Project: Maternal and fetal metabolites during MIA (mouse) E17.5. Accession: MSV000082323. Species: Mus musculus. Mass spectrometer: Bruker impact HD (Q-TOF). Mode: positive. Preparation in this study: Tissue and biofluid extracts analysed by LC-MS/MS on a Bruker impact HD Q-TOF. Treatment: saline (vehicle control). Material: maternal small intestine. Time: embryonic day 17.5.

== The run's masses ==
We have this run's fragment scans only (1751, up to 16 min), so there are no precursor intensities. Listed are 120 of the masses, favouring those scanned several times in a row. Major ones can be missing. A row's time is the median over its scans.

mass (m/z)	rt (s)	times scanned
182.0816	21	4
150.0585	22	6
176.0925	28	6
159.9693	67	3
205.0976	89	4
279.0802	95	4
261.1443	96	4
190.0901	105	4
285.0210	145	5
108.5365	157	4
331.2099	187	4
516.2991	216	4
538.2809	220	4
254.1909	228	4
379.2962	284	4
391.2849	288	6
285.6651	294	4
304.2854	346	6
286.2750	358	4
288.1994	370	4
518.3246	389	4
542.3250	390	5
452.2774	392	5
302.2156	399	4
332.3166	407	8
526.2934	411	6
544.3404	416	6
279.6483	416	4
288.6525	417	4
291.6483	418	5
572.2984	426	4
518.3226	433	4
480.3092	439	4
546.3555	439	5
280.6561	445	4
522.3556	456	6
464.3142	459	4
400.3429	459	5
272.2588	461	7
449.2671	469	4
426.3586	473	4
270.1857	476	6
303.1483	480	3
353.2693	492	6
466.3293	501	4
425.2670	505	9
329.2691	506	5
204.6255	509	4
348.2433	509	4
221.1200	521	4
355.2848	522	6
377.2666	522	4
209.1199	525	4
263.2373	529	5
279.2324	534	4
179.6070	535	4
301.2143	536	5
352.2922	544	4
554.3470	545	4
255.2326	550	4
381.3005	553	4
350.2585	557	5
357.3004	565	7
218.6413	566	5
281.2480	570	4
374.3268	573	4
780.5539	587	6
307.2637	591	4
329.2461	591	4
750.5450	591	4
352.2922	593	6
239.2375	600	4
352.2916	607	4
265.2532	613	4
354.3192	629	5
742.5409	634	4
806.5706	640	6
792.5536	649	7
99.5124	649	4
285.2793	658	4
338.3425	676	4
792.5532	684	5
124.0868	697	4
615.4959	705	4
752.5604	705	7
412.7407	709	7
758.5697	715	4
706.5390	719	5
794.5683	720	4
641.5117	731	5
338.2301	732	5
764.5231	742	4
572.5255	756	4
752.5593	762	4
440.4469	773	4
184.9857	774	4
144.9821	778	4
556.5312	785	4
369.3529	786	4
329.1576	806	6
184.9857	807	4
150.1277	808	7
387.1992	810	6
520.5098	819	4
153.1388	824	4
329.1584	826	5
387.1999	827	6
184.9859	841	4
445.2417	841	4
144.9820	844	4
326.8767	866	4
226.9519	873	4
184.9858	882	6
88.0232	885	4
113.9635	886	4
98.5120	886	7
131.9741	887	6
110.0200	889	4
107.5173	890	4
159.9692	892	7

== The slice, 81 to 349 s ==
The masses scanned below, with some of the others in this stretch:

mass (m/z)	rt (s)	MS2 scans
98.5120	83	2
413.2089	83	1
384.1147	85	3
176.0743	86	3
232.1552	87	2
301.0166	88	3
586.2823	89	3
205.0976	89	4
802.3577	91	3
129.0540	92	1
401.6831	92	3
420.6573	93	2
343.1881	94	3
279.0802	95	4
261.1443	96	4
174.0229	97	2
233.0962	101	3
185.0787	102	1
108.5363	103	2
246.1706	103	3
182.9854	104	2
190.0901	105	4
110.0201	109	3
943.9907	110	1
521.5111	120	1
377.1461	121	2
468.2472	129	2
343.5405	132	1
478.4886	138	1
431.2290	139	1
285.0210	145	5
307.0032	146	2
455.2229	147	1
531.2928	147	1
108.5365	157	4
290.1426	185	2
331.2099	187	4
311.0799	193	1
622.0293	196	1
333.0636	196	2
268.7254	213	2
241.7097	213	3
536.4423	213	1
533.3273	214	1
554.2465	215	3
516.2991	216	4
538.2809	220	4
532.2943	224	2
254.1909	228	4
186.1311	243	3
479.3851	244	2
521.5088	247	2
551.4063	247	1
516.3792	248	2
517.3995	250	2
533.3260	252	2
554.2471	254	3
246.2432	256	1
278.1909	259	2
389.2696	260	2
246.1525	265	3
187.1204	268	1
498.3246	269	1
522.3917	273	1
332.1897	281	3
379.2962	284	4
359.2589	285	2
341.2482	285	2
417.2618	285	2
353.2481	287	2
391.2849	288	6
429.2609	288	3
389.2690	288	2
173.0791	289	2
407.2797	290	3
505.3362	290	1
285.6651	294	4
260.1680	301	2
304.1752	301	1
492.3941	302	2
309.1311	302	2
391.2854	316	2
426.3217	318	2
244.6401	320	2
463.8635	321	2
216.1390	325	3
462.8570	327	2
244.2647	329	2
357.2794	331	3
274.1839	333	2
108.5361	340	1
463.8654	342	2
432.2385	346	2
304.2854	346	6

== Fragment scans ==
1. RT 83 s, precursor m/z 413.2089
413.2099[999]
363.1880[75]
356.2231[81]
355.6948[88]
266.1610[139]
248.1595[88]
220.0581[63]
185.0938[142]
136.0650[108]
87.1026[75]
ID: No confident match or formula.

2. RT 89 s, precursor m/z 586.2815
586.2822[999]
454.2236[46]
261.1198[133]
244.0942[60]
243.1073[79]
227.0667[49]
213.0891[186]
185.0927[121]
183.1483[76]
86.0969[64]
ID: C24H40N7O10+; most likely C24H39N7O10 as [M+H]+. No structure assigned. Confidence 0.88. Likely class: Polypeptides. A better scan would help confirm this.
Annotated peaks: m/z 586.2822 precursor | m/z 261.1198 C9H17N4O5+ | m/z 244.0942 C10H10N7O+ | m/z 243.1073 C8H19O8+ | m/z 213.0891 C10H9N6+ | m/z 185.0927 C8H13N2O3+ | m/z 183.1483 C10H19N2O+ | m/z 86.0969 C5H12N+

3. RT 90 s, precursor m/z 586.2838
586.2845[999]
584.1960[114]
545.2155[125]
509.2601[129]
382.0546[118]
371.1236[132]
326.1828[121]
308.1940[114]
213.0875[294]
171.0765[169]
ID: Composition C24H40N7O10+; not identified further. A better scan would help confirm this.

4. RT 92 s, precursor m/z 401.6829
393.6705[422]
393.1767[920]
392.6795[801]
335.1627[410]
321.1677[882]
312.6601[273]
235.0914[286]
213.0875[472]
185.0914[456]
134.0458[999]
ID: Small ions: 134.0458 C5H4N5+.

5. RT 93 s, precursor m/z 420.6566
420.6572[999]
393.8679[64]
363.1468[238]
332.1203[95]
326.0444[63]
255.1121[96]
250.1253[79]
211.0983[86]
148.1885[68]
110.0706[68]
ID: No annotation.

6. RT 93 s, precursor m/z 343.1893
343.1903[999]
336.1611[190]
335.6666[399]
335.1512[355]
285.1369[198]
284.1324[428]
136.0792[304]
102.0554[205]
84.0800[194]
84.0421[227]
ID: Small ions: 102.0554 C4H8NO2+.

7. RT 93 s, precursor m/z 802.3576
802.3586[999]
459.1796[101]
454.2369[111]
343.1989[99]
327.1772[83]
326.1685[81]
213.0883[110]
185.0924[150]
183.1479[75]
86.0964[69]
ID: Small ions: 86.0964 C5H12N+. Possible markers: 86.0964 (leucine or isoleucine immonium).

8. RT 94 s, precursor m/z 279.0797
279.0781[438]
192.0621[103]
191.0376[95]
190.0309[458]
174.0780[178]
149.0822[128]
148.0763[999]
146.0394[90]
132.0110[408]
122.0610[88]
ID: [M+H]+ of C13H14N2O3S; best candidate, uncertain: O=C(O)C1CSC(Cc2c[nH]c3ccc(O)cc23)N1. Confidence 0.67.
Annotated peaks: m/z 279.0781 precursor | m/z 174.0780 C10H10N2O+• | m/z 148.0763 C9H10NO+ | m/z 132.0110 C4H6NO2S+ | m/z 122.0610 C7H8NO+
Candidates for C13H14N2O3S [M+H]+, with the chance of each: O=C(O)C1CSC(Cc2c[nH]c3ccc(O)cc23)N1 (67%) | something else (33%)

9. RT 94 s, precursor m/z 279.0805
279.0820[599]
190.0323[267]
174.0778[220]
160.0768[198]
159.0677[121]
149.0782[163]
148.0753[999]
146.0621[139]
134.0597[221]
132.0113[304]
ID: Tentative formulas, best first: C13H15N2O3S+ 0.60. The first would be C13H14N2O3S as [M+H]+. Assuming C13H15N2O3S+: peaks explained: 190.0323 C10H8NOS+, 148.0753 C9H10NO+, 134.0597 C8H8NO+, 132.0113 C4H6NO2S+.

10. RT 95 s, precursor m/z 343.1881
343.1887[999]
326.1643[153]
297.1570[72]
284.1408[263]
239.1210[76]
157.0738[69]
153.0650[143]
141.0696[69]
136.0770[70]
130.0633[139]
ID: Best ion formula, uncertain: C17H23N6O2+.

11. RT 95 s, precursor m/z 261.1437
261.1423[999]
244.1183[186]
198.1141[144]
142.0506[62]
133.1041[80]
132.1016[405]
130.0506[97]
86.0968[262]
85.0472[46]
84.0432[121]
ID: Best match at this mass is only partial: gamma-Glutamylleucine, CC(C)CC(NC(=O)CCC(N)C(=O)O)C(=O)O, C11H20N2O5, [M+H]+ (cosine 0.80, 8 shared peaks). Mass differences fit C5H7NO3 to 132.1016. Small ions: 132.1016 C6H14NO2+, 86.0968 C5H12N+. Possible markers: 86.0968 (leucine or isoleucine immonium).

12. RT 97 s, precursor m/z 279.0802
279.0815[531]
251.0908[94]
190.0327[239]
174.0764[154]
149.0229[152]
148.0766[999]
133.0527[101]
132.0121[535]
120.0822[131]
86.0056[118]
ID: Small ions: 149.0229 C8H5O3+. Possible markers: 149.0229 (phthalate).

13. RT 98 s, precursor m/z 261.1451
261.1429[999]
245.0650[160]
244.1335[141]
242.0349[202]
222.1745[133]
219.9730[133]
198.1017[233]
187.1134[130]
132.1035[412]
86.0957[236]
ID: Unassigned.

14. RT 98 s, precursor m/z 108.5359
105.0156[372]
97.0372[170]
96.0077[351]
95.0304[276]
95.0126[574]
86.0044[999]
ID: Unassigned.

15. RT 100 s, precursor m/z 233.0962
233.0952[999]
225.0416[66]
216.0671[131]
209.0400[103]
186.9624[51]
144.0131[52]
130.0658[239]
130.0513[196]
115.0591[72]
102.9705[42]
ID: Composition C9H17N2O3S+; not identified further. A better scan would help confirm this.

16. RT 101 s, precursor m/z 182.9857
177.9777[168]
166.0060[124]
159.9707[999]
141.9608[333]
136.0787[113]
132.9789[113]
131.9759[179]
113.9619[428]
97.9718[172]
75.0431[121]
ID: Likely inorganic or metal-containing ion. Confidence 0.80.

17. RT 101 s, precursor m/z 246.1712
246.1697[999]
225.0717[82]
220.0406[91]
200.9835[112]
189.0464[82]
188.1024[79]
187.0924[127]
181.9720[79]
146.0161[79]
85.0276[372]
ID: Composition C12H24NO4+; not identified further. A better scan would help confirm this.

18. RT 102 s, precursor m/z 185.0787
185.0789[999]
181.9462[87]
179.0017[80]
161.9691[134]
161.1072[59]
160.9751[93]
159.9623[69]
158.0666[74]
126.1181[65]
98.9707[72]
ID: Mass differences fit HCN to 158.0666.

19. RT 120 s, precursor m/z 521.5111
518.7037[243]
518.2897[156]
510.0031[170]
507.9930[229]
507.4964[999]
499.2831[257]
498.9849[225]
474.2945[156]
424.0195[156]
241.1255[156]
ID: Unknown.

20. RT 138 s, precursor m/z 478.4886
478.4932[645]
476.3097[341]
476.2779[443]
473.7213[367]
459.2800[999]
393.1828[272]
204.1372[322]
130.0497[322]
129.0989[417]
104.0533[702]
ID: Small ions: 130.0497 C5H8NO3+.

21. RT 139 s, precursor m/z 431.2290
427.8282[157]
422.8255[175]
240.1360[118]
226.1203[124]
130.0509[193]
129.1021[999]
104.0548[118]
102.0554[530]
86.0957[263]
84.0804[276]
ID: Small ions: 129.1021 C6H13N2O+, 102.0554 C4H8NO2+, 84.0804 C5H10N+. Possible markers: 84.0804 (lysine or pipecolate immonium).

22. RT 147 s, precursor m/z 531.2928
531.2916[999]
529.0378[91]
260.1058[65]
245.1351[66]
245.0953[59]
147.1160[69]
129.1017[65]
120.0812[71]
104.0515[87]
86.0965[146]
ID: Small ions: 120.0812 C8H10N+, 86.0965 C5H12N+. Possible markers: 120.0812 (phenylalanine immonium), 86.0965 (leucine or isoleucine immonium).

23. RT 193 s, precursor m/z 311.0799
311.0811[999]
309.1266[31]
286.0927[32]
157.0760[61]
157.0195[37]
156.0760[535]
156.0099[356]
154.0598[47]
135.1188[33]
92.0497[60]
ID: [M+H]+ of C12H14N4O4S; a weak lead is Sulfadimethoxine, COc1cc(NS(=O)(=O)c2ccc(N)cc2)nc(OC)n1 or something close to it. A better scan would help confirm this. Confidence 0.55.
Annotated peaks: m/z 311.0811 precursor | m/z 157.0760 C10H9N2+ | m/z 156.0760 C6H10N3O2+ | m/z 156.0099 C4H4N4OS+• | m/z 92.0497 C6H6N+
Candidates for C12H14N4O4S [M+H]+, with the chance of each: Sulfadimethoxine, COc1cc(NS(=O)(=O)c2ccc(N)cc2)nc(OC)n1 (40%) | Sulfadoxine, COc1ncnc(NS(=O)(=O)c2ccc(N)cc2)c1OC (10%) | sulphamoprine, COc1cc(OC)nc(NS(=O)(=O)c2ccc(N)cc2)n1 (9%) | something else (41%)

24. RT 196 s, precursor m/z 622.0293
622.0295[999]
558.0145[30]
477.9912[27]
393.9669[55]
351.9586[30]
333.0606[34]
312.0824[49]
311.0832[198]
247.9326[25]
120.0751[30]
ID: Unknown.

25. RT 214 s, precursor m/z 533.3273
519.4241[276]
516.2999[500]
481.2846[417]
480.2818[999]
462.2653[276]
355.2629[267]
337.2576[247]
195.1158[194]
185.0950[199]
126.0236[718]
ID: Composition C26H49N2O7S+; not identified further. A better scan would help confirm this.

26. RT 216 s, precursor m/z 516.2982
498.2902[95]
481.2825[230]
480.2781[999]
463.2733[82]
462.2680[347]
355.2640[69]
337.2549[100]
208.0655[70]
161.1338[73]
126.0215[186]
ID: Level 3: C26H45NO7S | [M+H]+ | taurohyocholic acid or isomer | C(CNC(=O)CCC(C)C1CCC2C3C(O)C(O)C4CC(O)CCC4(C)C3CCC12C)S(=O)(=O)O.
Annotated peaks: m/z 498.2902 C26H44NO6S+ | m/z 480.2781 C26H42NO5S+ | m/z 462.2680 C26H40NO4S+ | m/z 355.2640 C24H35O2+ | m/z 337.2549 C21H37OS+ | m/z 126.0215 C2H8NO3S+

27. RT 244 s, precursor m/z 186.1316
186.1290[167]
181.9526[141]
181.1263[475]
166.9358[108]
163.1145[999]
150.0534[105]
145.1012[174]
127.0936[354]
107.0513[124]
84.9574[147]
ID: No confident match or formula.

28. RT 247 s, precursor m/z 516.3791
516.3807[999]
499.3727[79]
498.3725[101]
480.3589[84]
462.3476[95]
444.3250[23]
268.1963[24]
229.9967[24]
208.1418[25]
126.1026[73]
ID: Mass differences fit 3 H2O to 462.3476. Small ions: 126.1026 C6H12N3+.

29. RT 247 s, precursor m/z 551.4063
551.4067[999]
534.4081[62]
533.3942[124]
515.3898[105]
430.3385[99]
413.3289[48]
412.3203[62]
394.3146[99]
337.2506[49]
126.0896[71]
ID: Best ion formula, uncertain: C31H55N2O6+.

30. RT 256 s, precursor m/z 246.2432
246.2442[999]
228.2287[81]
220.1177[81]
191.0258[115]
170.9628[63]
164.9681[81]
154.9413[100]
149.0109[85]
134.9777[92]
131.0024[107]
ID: Best ion formula, uncertain: C14H32NO2+.

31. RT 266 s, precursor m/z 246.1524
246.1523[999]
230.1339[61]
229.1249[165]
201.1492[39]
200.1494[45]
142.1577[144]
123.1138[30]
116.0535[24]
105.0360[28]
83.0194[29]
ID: Best ion formula, uncertain: C12H24NO2S+.

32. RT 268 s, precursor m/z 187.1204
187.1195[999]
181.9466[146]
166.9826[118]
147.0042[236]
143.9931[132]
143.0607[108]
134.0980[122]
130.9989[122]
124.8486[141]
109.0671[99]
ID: Unassigned.

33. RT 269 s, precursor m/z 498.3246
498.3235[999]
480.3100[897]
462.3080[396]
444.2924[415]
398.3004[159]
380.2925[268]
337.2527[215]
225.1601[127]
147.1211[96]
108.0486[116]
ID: Best ion formula, uncertain: C27H48NO5S+.

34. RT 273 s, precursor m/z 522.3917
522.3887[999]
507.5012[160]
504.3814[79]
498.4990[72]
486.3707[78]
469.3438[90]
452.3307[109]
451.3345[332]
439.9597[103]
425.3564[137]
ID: Mass differences fit H2O to 504.3814, 2 H2O to 486.3707.

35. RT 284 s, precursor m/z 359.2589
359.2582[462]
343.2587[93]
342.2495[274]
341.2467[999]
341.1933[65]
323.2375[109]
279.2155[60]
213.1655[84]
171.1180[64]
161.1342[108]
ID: C23H35O3+; most likely C23H34O3 as [M+H]+. No structure assigned. Confidence 0.79.
Annotated peaks: m/z 359.2582 precursor | m/z 341.2467 C23H33O2+ | m/z 323.2375 C23H31O+

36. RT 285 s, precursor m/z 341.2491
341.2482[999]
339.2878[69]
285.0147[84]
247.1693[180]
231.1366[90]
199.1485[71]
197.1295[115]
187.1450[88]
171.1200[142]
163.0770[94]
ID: Best ion formula, uncertain: C23H33O2+. A better scan would help confirm this.

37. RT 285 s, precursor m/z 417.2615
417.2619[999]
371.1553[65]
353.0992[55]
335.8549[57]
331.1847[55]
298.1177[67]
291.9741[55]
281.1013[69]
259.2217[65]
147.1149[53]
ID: Best ion formula, uncertain: C23H38NaO5+. Another ion of the same compound would help confirm this.

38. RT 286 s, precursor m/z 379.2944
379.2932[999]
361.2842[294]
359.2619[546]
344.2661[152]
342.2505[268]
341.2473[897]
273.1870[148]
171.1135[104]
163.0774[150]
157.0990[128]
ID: Mass differences fit H2O to 361.2842.

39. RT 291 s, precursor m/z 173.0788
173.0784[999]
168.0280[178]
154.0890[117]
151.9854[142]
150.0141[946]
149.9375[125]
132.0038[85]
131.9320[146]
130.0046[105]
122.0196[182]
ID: Best ion formula, uncertain: C6H14NaO4+. This spectrum alone may not be enough to confirm it. Some main peaks are unassigned, so the spectrum may be mixed.

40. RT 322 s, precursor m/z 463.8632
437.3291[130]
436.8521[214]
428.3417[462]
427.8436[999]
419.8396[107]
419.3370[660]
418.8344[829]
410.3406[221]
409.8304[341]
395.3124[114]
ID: Mass differences fit HCN to 436.8521, 3 H2O to 409.8304.

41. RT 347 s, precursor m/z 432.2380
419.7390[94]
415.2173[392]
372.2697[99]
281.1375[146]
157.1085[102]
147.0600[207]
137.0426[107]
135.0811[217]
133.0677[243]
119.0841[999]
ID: Composition C24H34NO6+; not identified further.

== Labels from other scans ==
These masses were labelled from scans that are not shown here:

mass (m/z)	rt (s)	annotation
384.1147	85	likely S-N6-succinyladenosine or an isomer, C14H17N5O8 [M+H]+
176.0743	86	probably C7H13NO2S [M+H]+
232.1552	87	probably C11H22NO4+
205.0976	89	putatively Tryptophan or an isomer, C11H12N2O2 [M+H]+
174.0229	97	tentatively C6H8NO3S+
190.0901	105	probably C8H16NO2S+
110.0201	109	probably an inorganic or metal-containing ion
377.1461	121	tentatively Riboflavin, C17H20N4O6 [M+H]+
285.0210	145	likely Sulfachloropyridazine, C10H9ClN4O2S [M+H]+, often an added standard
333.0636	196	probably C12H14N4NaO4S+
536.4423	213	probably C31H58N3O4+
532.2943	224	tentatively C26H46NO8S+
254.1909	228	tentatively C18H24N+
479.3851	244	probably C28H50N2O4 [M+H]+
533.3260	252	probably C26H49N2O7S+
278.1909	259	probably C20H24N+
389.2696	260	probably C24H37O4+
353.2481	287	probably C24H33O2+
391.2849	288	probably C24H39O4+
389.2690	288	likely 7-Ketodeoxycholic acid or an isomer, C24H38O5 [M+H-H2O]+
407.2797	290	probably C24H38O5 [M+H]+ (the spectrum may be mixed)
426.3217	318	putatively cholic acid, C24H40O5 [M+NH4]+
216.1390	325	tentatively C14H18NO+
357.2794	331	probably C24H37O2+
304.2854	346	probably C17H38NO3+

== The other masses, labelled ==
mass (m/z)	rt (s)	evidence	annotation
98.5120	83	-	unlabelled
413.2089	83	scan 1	unlabelled
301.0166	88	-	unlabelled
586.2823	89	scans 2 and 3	probably C24H39N7O10 [M+H]+
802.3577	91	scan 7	unlabelled
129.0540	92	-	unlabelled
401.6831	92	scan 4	unlabelled
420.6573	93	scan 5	unlabelled
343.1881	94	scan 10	tentatively C17H23N6O2+
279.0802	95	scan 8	tentatively O=C(O)C1CSC(Cc2c[nH]c3ccc(O)cc23)N1, C13H14N2O3S [M+H]+
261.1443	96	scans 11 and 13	unlabelled
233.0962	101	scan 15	probably C9H17N2O3S+
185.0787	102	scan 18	unlabelled
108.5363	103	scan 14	unlabelled
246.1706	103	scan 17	probably C12H24NO4+
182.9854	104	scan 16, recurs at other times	probably an inorganic or metal-containing ion (perhaps background, or a peak's tail)
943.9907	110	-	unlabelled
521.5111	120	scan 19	unlabelled
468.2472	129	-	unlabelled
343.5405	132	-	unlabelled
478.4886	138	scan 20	unlabelled
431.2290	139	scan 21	unlabelled
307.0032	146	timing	probably [M+Na]+ of the molecule that gives 285.0210 (likely Sulfachloropyridazine), often an added standard
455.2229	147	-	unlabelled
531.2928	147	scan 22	unlabelled
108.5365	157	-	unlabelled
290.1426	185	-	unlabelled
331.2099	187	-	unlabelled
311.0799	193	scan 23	tentatively Sulfadimethoxine or an isomer, C12H14N4O4S [M+H]+, often an added standard
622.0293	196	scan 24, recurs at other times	unlabelled (perhaps background, or a peak's tail)
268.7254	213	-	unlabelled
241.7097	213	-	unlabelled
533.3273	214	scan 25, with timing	probably [M+NH4]+ of the molecule that gives 516.2991 (tentatively taurohyocholic acid or an isomer)
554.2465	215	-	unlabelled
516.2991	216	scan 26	tentatively taurohyocholic acid or an isomer, C26H45NO7S [M+H]+
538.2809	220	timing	probably [M+Na]+ of the molecule that gives 516.2991 (tentatively taurohyocholic acid or an isomer)
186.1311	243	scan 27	unlabelled
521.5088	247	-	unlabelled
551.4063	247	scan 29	tentatively C31H55N2O6+
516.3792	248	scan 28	unlabelled
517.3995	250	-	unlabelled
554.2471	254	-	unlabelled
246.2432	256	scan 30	tentatively C14H32NO2+
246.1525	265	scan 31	tentatively C12H24NO2S+
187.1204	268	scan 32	unlabelled
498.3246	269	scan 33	tentatively C27H48NO5S+
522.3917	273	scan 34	unlabelled
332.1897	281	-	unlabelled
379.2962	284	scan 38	unlabelled
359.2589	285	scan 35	probably C23H34O3 [M+H]+
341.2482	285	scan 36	tentatively C23H33O2+
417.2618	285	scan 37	tentatively C23H38NaO5+
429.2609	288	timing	probably [M+Na]+ of the molecule that gives 407.2797 (C24H38O5)
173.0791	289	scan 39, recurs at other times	tentatively C6H14NaO4+ (the spectrum may be mixed) (perhaps background, or a peak's tail)
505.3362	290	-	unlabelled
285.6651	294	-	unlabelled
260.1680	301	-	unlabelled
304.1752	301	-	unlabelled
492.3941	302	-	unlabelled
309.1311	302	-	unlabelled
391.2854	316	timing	probably [M+H-H2O]+ of the molecule that gives 426.3217 (putatively cholic acid)
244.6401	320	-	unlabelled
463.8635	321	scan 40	unlabelled
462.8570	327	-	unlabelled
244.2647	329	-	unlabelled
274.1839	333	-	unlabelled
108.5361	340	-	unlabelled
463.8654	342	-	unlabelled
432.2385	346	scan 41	probably C24H34NO6+

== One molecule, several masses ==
- At 145 s, 2 masses probably come from one molecule, likely Sulfachloropyridazine (C10H9ClN4O2S), often an added standard: 285.0210 [M+H]+ and 307.0032 [M+Na]+.
- At 216 s, 3 masses probably come from one molecule, tentatively taurohyocholic acid or an isomer (C26H45NO7S): 516.2991 [M+H]+, 538.2809 [M+Na]+ and 533.3273 [M+NH4]+.
- At 290 s, 2 masses probably come from one molecule, C24H38O5: 407.2797 [M+H]+ and 429.2609 [M+Na]+.
- At 318 s, 2 masses probably come from one molecule, putatively cholic acid (C24H40O5): 426.3217 [M+NH4]+ and 391.2854 [M+H-H2O]+.